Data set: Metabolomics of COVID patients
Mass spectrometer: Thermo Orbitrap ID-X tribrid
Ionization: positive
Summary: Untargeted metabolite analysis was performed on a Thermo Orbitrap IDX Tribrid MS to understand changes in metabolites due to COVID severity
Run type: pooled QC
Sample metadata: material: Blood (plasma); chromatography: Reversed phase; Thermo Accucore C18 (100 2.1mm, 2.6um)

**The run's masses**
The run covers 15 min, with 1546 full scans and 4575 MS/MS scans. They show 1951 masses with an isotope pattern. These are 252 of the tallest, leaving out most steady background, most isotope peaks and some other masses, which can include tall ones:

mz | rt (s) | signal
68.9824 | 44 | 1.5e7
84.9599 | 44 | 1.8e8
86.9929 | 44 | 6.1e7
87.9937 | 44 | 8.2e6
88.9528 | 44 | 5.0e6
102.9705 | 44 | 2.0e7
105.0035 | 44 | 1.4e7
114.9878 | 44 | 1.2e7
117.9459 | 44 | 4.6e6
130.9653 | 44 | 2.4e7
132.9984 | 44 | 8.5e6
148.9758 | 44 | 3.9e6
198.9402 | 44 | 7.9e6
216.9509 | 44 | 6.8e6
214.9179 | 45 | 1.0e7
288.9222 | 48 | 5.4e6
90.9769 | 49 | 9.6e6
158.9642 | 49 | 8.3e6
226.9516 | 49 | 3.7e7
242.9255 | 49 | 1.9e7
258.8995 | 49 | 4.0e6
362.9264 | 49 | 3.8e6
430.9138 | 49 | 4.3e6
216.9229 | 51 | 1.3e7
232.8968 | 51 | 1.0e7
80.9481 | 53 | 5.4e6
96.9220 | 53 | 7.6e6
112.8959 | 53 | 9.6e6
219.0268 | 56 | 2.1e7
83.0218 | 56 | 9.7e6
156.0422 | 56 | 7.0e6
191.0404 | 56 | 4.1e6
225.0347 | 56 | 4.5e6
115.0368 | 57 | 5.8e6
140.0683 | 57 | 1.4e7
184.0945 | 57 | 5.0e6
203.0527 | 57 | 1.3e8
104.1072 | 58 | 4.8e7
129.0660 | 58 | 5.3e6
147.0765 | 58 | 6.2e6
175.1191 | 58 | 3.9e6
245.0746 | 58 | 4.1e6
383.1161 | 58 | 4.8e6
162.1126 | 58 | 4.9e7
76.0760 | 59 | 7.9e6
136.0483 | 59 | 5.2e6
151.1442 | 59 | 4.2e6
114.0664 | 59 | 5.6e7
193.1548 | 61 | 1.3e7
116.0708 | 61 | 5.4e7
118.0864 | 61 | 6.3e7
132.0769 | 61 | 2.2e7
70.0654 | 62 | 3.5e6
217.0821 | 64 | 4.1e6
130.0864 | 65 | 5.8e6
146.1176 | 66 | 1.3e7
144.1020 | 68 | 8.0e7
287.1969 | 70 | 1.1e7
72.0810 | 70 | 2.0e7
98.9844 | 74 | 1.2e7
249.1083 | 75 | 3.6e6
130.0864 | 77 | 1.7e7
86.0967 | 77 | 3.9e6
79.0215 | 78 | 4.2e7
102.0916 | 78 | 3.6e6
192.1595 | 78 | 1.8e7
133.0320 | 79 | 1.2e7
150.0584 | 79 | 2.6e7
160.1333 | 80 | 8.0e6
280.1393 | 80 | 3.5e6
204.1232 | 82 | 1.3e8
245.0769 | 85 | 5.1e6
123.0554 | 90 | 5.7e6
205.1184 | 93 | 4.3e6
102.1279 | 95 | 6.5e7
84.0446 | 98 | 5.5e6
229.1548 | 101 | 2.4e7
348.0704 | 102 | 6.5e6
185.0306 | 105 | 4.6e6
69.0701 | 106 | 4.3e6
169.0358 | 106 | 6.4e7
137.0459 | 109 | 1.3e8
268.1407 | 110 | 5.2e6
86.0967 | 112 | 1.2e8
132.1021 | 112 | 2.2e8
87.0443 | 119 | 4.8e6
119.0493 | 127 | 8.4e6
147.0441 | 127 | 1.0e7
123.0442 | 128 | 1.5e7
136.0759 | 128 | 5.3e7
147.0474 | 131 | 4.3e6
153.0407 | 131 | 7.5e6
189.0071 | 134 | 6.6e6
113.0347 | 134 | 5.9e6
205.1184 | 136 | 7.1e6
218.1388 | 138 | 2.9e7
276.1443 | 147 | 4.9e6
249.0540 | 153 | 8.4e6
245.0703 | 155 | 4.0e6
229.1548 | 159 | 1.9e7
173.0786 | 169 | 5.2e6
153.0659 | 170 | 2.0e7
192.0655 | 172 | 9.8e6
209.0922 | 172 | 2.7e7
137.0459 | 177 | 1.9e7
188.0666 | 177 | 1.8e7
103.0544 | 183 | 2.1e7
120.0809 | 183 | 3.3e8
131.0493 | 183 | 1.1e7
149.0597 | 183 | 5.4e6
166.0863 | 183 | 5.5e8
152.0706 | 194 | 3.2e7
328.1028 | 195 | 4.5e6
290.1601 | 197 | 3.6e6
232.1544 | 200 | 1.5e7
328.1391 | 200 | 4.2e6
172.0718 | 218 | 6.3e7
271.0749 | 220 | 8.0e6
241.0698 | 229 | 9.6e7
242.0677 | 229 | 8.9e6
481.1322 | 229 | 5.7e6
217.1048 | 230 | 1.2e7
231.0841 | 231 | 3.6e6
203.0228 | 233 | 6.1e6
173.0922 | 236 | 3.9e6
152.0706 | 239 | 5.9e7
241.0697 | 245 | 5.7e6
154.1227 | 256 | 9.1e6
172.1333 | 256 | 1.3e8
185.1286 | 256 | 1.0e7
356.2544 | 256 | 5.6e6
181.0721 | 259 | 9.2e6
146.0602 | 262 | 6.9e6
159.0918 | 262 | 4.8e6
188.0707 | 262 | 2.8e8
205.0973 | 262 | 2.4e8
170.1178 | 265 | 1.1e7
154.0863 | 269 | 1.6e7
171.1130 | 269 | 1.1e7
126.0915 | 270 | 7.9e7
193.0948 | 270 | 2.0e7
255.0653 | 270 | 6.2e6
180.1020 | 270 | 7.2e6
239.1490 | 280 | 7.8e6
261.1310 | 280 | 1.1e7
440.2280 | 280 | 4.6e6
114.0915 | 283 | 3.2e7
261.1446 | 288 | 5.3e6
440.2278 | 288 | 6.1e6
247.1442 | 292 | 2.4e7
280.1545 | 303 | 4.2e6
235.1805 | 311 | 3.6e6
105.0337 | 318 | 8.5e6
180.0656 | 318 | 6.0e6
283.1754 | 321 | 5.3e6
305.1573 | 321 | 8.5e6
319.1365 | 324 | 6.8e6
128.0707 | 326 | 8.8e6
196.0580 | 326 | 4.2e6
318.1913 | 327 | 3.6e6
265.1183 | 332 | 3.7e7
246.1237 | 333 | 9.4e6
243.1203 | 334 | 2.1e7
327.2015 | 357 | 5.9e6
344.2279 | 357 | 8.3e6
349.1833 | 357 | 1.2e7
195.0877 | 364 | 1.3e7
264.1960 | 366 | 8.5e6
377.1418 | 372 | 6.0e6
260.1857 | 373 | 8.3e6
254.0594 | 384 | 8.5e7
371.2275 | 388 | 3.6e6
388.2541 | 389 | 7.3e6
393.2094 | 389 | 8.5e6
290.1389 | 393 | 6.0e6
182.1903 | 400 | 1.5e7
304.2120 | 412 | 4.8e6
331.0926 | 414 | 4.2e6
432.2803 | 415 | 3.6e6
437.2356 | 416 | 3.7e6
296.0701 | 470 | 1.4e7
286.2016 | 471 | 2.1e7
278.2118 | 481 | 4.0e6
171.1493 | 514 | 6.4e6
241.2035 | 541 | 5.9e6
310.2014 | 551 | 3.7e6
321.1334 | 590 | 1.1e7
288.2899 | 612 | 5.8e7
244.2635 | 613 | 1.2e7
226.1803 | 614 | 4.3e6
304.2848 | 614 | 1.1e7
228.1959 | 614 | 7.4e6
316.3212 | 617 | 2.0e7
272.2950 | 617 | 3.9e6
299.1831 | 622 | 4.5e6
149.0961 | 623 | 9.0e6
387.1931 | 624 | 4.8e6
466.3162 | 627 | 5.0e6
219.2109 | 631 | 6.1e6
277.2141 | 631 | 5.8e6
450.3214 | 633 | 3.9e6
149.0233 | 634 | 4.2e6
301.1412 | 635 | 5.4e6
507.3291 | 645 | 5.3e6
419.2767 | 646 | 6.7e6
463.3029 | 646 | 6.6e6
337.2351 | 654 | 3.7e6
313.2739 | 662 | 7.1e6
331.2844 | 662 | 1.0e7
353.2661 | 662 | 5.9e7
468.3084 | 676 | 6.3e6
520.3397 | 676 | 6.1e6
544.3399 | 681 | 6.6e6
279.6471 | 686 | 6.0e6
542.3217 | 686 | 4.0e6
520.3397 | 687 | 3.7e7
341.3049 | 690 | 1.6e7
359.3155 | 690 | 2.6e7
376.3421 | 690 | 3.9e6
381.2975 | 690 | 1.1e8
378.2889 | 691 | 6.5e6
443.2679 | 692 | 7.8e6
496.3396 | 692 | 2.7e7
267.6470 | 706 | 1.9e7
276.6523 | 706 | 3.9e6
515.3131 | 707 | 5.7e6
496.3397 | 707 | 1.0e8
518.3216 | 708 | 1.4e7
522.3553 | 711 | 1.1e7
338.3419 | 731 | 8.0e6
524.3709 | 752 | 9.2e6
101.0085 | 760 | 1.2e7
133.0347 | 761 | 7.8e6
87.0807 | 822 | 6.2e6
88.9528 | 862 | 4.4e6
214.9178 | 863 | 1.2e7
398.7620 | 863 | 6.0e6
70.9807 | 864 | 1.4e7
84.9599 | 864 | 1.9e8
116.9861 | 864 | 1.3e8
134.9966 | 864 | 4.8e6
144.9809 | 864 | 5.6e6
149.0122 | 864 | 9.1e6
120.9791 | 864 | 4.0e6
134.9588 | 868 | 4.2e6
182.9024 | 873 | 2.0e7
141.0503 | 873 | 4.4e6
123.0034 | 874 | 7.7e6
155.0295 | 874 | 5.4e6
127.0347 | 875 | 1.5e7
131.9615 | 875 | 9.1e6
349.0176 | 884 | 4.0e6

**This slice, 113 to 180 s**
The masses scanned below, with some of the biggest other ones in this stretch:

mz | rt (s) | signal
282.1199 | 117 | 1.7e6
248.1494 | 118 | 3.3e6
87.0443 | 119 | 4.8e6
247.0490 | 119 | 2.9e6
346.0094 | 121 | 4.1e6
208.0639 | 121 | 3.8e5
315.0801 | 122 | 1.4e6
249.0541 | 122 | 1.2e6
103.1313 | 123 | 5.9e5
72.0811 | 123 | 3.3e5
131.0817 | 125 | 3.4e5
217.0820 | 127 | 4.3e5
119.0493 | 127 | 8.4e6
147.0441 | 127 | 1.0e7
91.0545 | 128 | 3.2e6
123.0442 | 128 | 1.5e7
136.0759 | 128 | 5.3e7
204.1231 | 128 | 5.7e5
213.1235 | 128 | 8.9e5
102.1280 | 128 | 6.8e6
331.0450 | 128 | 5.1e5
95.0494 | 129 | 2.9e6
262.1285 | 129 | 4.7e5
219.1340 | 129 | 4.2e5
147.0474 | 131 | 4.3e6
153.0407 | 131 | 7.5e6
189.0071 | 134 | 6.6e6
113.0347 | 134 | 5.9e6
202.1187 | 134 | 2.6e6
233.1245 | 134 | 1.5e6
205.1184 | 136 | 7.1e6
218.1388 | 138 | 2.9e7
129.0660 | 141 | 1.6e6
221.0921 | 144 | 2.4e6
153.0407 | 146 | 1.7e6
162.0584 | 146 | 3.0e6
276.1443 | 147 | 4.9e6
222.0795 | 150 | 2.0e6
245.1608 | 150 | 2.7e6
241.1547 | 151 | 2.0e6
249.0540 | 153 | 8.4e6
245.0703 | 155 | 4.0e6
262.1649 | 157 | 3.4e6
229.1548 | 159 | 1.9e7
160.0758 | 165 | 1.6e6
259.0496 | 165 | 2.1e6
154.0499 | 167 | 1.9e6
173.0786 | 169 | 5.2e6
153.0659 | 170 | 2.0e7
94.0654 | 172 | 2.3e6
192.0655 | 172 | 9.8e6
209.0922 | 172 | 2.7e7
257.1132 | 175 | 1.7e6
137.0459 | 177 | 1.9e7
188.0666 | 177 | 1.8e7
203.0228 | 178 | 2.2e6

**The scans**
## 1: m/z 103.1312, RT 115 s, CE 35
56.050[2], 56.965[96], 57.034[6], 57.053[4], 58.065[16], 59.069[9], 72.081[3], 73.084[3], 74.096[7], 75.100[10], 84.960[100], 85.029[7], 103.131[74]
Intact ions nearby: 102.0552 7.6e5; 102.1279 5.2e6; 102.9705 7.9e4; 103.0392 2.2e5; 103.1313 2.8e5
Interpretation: Composition C6H16N+; not identified further. What was isolated is the M+1 isotope of that ion. The spectrum may be mixed.

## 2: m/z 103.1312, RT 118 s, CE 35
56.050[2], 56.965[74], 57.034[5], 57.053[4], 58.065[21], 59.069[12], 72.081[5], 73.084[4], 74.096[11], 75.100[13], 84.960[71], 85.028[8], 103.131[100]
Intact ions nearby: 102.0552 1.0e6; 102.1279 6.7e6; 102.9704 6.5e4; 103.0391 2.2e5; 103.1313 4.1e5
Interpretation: Composition C6H16N+; not identified further. What was isolated is the M+1 isotope of that ion.

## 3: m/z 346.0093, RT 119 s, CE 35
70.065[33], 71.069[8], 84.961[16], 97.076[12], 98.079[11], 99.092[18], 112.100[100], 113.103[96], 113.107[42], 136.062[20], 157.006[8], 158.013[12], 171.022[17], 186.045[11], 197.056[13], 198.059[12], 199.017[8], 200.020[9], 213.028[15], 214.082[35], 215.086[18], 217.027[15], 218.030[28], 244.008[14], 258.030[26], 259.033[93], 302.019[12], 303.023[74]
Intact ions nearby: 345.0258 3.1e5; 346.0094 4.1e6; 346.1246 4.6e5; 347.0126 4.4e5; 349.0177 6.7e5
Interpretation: Losses from the precursor: CO2 to 302.019. Low-mass fragments fit 136.062 C5H6N5+, 113.107 C6H13N2+, 99.092 C5H11N2+, 97.076 C5H9N2+, 70.065 C4H8N+. Possible markers: 136.062 (protonated adenine), 70.065 (proline immonium). Formula: undetermined. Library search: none.

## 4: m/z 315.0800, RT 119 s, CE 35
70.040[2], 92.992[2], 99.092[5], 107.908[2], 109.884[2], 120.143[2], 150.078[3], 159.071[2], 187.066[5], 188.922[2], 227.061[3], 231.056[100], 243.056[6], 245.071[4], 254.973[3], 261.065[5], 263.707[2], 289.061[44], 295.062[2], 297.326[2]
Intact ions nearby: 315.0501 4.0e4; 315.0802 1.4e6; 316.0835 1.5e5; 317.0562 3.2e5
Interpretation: Composition C10H16N2NaO8+; not identified further. A better scan would help confirm this. Much of the strong signal is not assigned to this ion.

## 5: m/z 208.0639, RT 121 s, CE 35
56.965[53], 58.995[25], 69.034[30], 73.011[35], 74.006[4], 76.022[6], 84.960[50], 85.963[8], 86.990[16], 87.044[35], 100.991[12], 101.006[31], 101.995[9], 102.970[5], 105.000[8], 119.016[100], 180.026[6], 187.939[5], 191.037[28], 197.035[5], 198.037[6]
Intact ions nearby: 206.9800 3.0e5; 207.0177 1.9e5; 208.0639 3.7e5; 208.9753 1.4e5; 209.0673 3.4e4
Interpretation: Composition C7H14NO4S+; not identified further. (p = 0.98).
Annotated peaks:
m/z 58.995 C2H3S+
m/z 69.034 C4H5O+
m/z 73.011 C3H5S+
m/z 76.022 C2H6NS+
m/z 86.990 C3H3OS+
m/z 87.044 C4H7O2+
m/z 101.006 C4H5OS+
m/z 105.000 C3H5O2S+
m/z 119.016 C4H7O2S+ loss of C3H7NO2
m/z 191.037 C7H11O4S+ loss of NH3

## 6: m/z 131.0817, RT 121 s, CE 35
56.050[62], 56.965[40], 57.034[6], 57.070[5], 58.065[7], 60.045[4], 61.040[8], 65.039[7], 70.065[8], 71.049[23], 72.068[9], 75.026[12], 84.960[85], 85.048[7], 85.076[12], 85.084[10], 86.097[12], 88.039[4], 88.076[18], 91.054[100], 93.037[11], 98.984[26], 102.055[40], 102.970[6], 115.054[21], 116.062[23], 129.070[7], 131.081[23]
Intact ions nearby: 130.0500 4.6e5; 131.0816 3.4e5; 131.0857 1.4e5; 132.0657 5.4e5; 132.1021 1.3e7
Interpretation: C5H11N2O2+; most likely C5H10N2O2 as [M+H]+. No structure assigned. Much of the strong signal is not assigned to this ion.

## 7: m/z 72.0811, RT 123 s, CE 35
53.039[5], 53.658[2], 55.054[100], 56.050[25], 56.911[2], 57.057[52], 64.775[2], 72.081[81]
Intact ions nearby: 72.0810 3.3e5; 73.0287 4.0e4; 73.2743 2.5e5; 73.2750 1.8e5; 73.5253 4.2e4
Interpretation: C4H10N+; most likely C4H9N as [M+H]+. No structure assigned. (p = 0.85).
Annotated peaks:
m/z 55.054 C4H7+ loss of NH3
m/z 56.050 C3H6N+ loss of CH4
m/z 72.081 C4H10N+ (precursor)

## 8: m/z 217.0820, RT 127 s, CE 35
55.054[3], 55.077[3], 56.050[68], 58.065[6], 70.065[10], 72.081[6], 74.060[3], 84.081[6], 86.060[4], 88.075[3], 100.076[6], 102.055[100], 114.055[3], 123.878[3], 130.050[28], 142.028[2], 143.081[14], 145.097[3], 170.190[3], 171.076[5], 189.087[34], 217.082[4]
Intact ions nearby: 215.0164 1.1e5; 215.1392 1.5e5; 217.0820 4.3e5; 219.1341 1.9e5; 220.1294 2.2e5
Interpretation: C8H13N2O5+; most likely C8H12N2O5 as [M+H]+. No structure assigned. (p = 0.80). Likely class: Carboxylic acids and derivatives.
Annotated peaks:
m/z 56.050 C3H6N+
m/z 58.065 C3H8N+
m/z 70.065 C4H8N+
m/z 72.081 C4H10N+
m/z 84.081 C5H10N+
m/z 100.076 C5H10NO+
m/z 102.055 C4H8NO2+
m/z 130.050 C5H8NO3+ loss of C3H5NO2
m/z 143.081 C6H11N2O2+ loss of C2H2O3
m/z 171.076 C7H11N2O3+ loss of CH2O2
m/z 189.087 C7H13N2O4+ loss of CO
m/z 217.082 C8H13N2O5+ (precursor)
Possible structures (probability):
2-[4-(carboxymethyl)-3-oxopiperazin-1-yl]acetic acid, O=C(O)CN1CCN(CC(=O)O)C(=O)C1 as [M+H]+ 0.29
Ethylenediaminetriacetic acid, O=C(O)CNCCN(CC(=O)O)CC(=O)O as [M+H-H2O]+ 0.18
not listed 0.53

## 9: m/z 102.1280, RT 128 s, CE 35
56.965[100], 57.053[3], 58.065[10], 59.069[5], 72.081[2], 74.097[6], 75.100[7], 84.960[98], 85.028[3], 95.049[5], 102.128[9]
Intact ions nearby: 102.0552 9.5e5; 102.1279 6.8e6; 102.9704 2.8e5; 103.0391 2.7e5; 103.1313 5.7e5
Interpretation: Composition C6H16N+; not identified further. Much of the strong signal is not assigned to this ion.

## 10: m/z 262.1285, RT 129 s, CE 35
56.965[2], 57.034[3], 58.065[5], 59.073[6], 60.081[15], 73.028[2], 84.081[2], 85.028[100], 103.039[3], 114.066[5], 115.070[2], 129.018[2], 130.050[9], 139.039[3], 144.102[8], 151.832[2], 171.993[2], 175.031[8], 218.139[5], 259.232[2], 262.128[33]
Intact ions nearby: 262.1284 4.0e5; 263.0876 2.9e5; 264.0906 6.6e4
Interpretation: Level 3: CAR 4:1;O2 | C11H19NO6 | [M+H]+. The places of the oxygens and of any double bond are not determined.
Annotated peaks:
m/z 58.065 C3H8N+
m/z 60.081 C3H10N+
m/z 85.028 C4H5O2+
m/z 130.050 C5H8NO3+
m/z 144.102 C7H14NO2+
m/z 218.139 C10H20NO4+ loss of CO2
m/z 262.128 C11H20NO6+ (precursor)

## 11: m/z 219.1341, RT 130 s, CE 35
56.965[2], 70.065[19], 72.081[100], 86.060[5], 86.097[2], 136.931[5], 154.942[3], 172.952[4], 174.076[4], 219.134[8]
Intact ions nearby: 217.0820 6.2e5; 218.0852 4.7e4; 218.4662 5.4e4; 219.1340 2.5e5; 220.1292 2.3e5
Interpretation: C9H19N2O4+; most likely C9H18N2O4 as [M+H]+. No structure assigned. (p = 0.93). Likely class: Carboxylic acids and derivatives.
Annotated peaks:
m/z 70.065 C4H8N+
m/z 72.081 C4H10N+
m/z 86.060 C4H8NO+
m/z 219.134 C9H19N2O4+ (precursor)

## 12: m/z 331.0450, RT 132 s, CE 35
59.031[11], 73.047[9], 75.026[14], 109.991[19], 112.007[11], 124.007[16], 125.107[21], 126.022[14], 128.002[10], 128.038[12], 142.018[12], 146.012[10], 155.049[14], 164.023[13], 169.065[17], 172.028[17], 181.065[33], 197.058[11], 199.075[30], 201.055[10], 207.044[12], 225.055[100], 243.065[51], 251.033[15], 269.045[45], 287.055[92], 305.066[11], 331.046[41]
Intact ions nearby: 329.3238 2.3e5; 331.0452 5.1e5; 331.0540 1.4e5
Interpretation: Reads as calcium adduct ion (CaC10H15N2O8+). (p = 0.71)

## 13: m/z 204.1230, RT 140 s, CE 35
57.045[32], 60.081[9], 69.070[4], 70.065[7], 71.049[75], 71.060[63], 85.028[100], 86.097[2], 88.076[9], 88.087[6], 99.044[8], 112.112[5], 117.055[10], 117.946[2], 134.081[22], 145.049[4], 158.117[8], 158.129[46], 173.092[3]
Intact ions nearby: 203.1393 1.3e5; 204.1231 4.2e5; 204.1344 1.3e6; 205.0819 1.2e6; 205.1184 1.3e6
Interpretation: Ion formula probably C9H18NO4+. This ion alone may not settle the call. (p = 0.87) The spectrum may be mixed.
Annotated peaks:
m/z 60.081 C3H10N+
m/z 70.065 C4H8N+
m/z 71.049 C4H7O+
m/z 85.028 C4H5O2+
m/z 88.076 C4H10NO+
m/z 99.044 C5H7O2+
m/z 112.112 C7H14N+ loss of C2H4O4
m/z 117.055 C5H9O3+ loss of C4H9NO
m/z 134.081 C5H12NO3+ loss of C4H6O
m/z 158.117 C8H16NO2+ loss of CH2O2

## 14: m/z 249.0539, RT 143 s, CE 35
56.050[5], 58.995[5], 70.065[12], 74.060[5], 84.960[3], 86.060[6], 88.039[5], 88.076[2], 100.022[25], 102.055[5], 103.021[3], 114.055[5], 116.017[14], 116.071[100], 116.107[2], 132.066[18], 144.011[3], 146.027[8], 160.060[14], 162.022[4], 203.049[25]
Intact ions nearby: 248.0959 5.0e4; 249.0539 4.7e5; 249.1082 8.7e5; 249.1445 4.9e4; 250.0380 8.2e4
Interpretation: Ion formula probably C8H13N2O5S+. (p = 0.69) Likely class: Carboxylic acids and derivatives. The spectrum may be mixed.
Annotated peaks:
m/z 56.050 C3H6N+
m/z 58.995 C2H3S+
m/z 70.065 C4H8N+
m/z 74.060 C3H8NO+
m/z 86.060 C4H8NO+
m/z 88.039 C3H6NO2+
m/z 100.022 C4H6NS+
m/z 102.055 C4H8NO2+
m/z 114.055 C5H8NO2+
m/z 116.017 C4H6NOS+
m/z 116.071 C5H10NO2+
m/z 132.066 C5H10NO3+
m/z 146.027 C5H8NO2S+
m/z 160.060 C6H10NO4+ loss of C2H3NOS
m/z 203.049 C7H11N2O3S+ loss of CH2O2

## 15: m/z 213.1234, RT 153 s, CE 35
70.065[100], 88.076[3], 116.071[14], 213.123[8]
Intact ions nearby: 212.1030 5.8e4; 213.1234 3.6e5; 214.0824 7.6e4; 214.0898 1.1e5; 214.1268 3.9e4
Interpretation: [M+H]+ of C10H16N2O3; a weak lead is Pro-Pro, O=C(O)C1CCCN1C(=O)C1CCCN1 or something close to it. (p = 0.58). Likely class: Carboxylic acids and derivatives.
Annotated peaks:
m/z 70.065 C4H8N+
m/z 116.071 C5H10NO2+ loss of C5H7NO
m/z 213.123 C10H17N2O3+ (precursor)

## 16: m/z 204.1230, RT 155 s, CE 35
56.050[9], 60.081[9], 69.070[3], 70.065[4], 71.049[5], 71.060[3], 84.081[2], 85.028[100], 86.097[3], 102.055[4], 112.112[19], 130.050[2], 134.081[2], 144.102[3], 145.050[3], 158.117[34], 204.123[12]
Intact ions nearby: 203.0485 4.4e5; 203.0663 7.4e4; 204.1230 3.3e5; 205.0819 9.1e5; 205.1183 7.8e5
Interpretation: Composition C9H18NO4+; not identified further. (p = 1.00).
Annotated peaks:
m/z 56.050 C3H6N+
m/z 60.081 C3H10N+
m/z 71.049 C4H7O+
m/z 85.028 C4H5O2+
m/z 112.112 C7H14N+ loss of C2H4O4
m/z 158.117 C8H16NO2+ loss of CH2O2
m/z 204.123 C9H18NO4+ (precursor)

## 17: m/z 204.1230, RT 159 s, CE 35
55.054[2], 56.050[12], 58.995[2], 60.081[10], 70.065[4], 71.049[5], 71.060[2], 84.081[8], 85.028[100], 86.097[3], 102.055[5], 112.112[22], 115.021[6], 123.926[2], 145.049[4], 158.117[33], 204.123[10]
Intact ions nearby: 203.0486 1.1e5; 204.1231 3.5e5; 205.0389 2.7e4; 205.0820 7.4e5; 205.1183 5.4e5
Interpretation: Composition C9H18NO4+; not identified further. (p = 1.00).
Annotated peaks:
m/z 56.050 C3H6N+
m/z 60.081 C3H10N+
m/z 71.049 C4H7O+
m/z 84.081 C5H10N+
m/z 85.028 C4H5O2+
m/z 102.055 C4H8NO2+
m/z 112.112 C7H14N+ loss of C2H4O4
m/z 145.049 C6H9O4+ loss of C3H9N
m/z 158.117 C8H16NO2+ loss of CH2O2
m/z 204.123 C9H18NO4+ (precursor)

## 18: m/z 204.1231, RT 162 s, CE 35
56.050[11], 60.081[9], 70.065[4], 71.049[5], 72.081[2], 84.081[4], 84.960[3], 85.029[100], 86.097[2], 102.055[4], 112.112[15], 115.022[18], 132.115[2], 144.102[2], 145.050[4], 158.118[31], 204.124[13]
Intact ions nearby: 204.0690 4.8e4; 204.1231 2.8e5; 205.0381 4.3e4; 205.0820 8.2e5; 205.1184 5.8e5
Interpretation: Composition C9H18NO4+; not identified further. (p = 1.00).
Annotated peaks:
m/z 56.050 C3H6N+
m/z 60.081 C3H10N+
m/z 71.049 C4H7O+
m/z 85.029 C4H5O2+
m/z 112.112 C7H14N+ loss of C2H4O4
m/z 145.050 C6H9O4+ loss of C3H9N
m/z 158.118 C8H16NO2+ loss of CH2O2
m/z 204.124 C9H18NO4+ (precursor)

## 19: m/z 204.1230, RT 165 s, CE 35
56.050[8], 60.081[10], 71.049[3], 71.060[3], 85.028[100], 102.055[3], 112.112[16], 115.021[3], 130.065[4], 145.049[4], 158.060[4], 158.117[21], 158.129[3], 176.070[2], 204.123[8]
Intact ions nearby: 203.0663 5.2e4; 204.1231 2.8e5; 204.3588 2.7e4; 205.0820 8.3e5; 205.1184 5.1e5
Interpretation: Composition C9H18NO4+; not identified further. (p = 1.00).
Annotated peaks:
m/z 56.050 C3H6N+
m/z 60.081 C3H10N+
m/z 85.028 C4H5O2+
m/z 112.112 C7H14N+ loss of C2H4O4
m/z 158.117 C8H16NO2+ loss of CH2O2
m/z 204.123 C9H18NO4+ (precursor)

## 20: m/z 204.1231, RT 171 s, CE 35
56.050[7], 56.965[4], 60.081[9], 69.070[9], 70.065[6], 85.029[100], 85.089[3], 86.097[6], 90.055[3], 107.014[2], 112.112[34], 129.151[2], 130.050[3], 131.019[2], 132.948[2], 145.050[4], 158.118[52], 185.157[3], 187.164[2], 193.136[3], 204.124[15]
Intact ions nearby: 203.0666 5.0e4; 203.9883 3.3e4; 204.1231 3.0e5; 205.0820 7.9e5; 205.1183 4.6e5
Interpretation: Composition C9H18NO4+; not identified further. (p = 1.00).
Annotated peaks:
m/z 56.050 C3H6N+
m/z 60.081 C3H10N+
m/z 69.070 C5H9+
m/z 70.065 C4H8N+
m/z 85.029 C4H5O2+
m/z 86.097 C5H12N+
m/z 112.112 C7H14N+ loss of C2H4O4
m/z 145.050 C6H9O4+ loss of C3H9N
m/z 158.118 C8H16NO2+ loss of CH2O2
m/z 204.124 C9H18NO4+ (precursor)

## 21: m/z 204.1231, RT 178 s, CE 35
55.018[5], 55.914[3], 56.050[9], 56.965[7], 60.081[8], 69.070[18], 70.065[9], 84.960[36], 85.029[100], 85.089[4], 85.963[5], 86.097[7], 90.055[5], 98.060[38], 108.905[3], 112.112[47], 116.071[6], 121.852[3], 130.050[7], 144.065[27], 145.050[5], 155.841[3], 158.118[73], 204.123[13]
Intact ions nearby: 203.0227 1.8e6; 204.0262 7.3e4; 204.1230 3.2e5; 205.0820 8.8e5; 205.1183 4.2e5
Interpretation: Composition C9H18NO4+; not identified further. (p = 1.00).
Annotated peaks:
m/z 55.018 C3H3O+
m/z 56.050 C3H6N+
m/z 60.081 C3H10N+
m/z 69.070 C5H9+
m/z 70.065 C4H8N+
m/z 85.029 C4H5O2+
m/z 86.097 C5H12N+
m/z 90.055 C3H8NO2+
m/z 98.060 C5H8NO+
m/z 112.112 C7H14N+ loss of C2H4O4
m/z 116.071 C5H10NO2+ loss of C4H8O2
m/z 130.050 C5H8NO3+ loss of C4H10O
m/z 144.065 C6H10NO3+ loss of C3H8O
m/z 145.050 C6H9O4+ loss of C3H9N
m/z 158.118 C8H16NO2+ loss of CH2O2
m/z 204.123 C9H18NO4+ (precursor)

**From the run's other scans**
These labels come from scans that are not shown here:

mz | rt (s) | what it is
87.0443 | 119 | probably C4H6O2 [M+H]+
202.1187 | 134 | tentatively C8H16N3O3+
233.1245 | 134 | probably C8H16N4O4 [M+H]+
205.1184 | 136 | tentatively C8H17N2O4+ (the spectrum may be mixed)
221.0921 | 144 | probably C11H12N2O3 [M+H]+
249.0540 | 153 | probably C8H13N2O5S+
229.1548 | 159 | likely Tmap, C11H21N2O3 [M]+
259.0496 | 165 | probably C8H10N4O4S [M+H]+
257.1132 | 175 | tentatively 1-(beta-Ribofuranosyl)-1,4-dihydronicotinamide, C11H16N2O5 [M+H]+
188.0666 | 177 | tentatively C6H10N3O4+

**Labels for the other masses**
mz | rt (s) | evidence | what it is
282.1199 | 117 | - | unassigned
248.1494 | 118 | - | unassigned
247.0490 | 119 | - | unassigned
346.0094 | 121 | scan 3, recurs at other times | unassigned (perhaps background, or a peak's tail)
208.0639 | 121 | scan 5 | C7H14NO4S+
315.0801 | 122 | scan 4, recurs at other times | probably C10H16N2NaO8+ (the spectrum may be mixed) (perhaps background, or a peak's tail)
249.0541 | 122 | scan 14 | tentatively C8H13N2O5S+ (the spectrum may be mixed)
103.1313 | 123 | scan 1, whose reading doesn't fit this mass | unassigned
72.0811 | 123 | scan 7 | probably C4H9N [M+H]+
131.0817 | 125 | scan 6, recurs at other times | probably C5H10N2O2 [M+H]+ (the spectrum may be mixed) (perhaps background, or a peak's tail)
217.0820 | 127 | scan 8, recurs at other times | probably C8H12N2O5 [M+H]+ (perhaps background, or a peak's tail)
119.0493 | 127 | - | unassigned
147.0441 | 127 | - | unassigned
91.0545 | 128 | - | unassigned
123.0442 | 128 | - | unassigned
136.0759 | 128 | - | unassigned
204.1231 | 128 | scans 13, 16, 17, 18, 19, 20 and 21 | tentatively C9H18NO4+ (the spectrum may be mixed)
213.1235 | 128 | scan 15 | tentatively Pro-Pro or an isomer, C10H16N2O3 [M+H]+
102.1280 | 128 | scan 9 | probably C6H16N+ (the spectrum may be mixed)
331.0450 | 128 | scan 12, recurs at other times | probably a calcium adduct ion (perhaps background, or a peak's tail)
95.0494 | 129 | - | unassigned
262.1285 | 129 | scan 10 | CAR 4:1;O2, C11H19NO6 [M+H]+
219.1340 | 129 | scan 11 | probably C9H18N2O4 [M+H]+
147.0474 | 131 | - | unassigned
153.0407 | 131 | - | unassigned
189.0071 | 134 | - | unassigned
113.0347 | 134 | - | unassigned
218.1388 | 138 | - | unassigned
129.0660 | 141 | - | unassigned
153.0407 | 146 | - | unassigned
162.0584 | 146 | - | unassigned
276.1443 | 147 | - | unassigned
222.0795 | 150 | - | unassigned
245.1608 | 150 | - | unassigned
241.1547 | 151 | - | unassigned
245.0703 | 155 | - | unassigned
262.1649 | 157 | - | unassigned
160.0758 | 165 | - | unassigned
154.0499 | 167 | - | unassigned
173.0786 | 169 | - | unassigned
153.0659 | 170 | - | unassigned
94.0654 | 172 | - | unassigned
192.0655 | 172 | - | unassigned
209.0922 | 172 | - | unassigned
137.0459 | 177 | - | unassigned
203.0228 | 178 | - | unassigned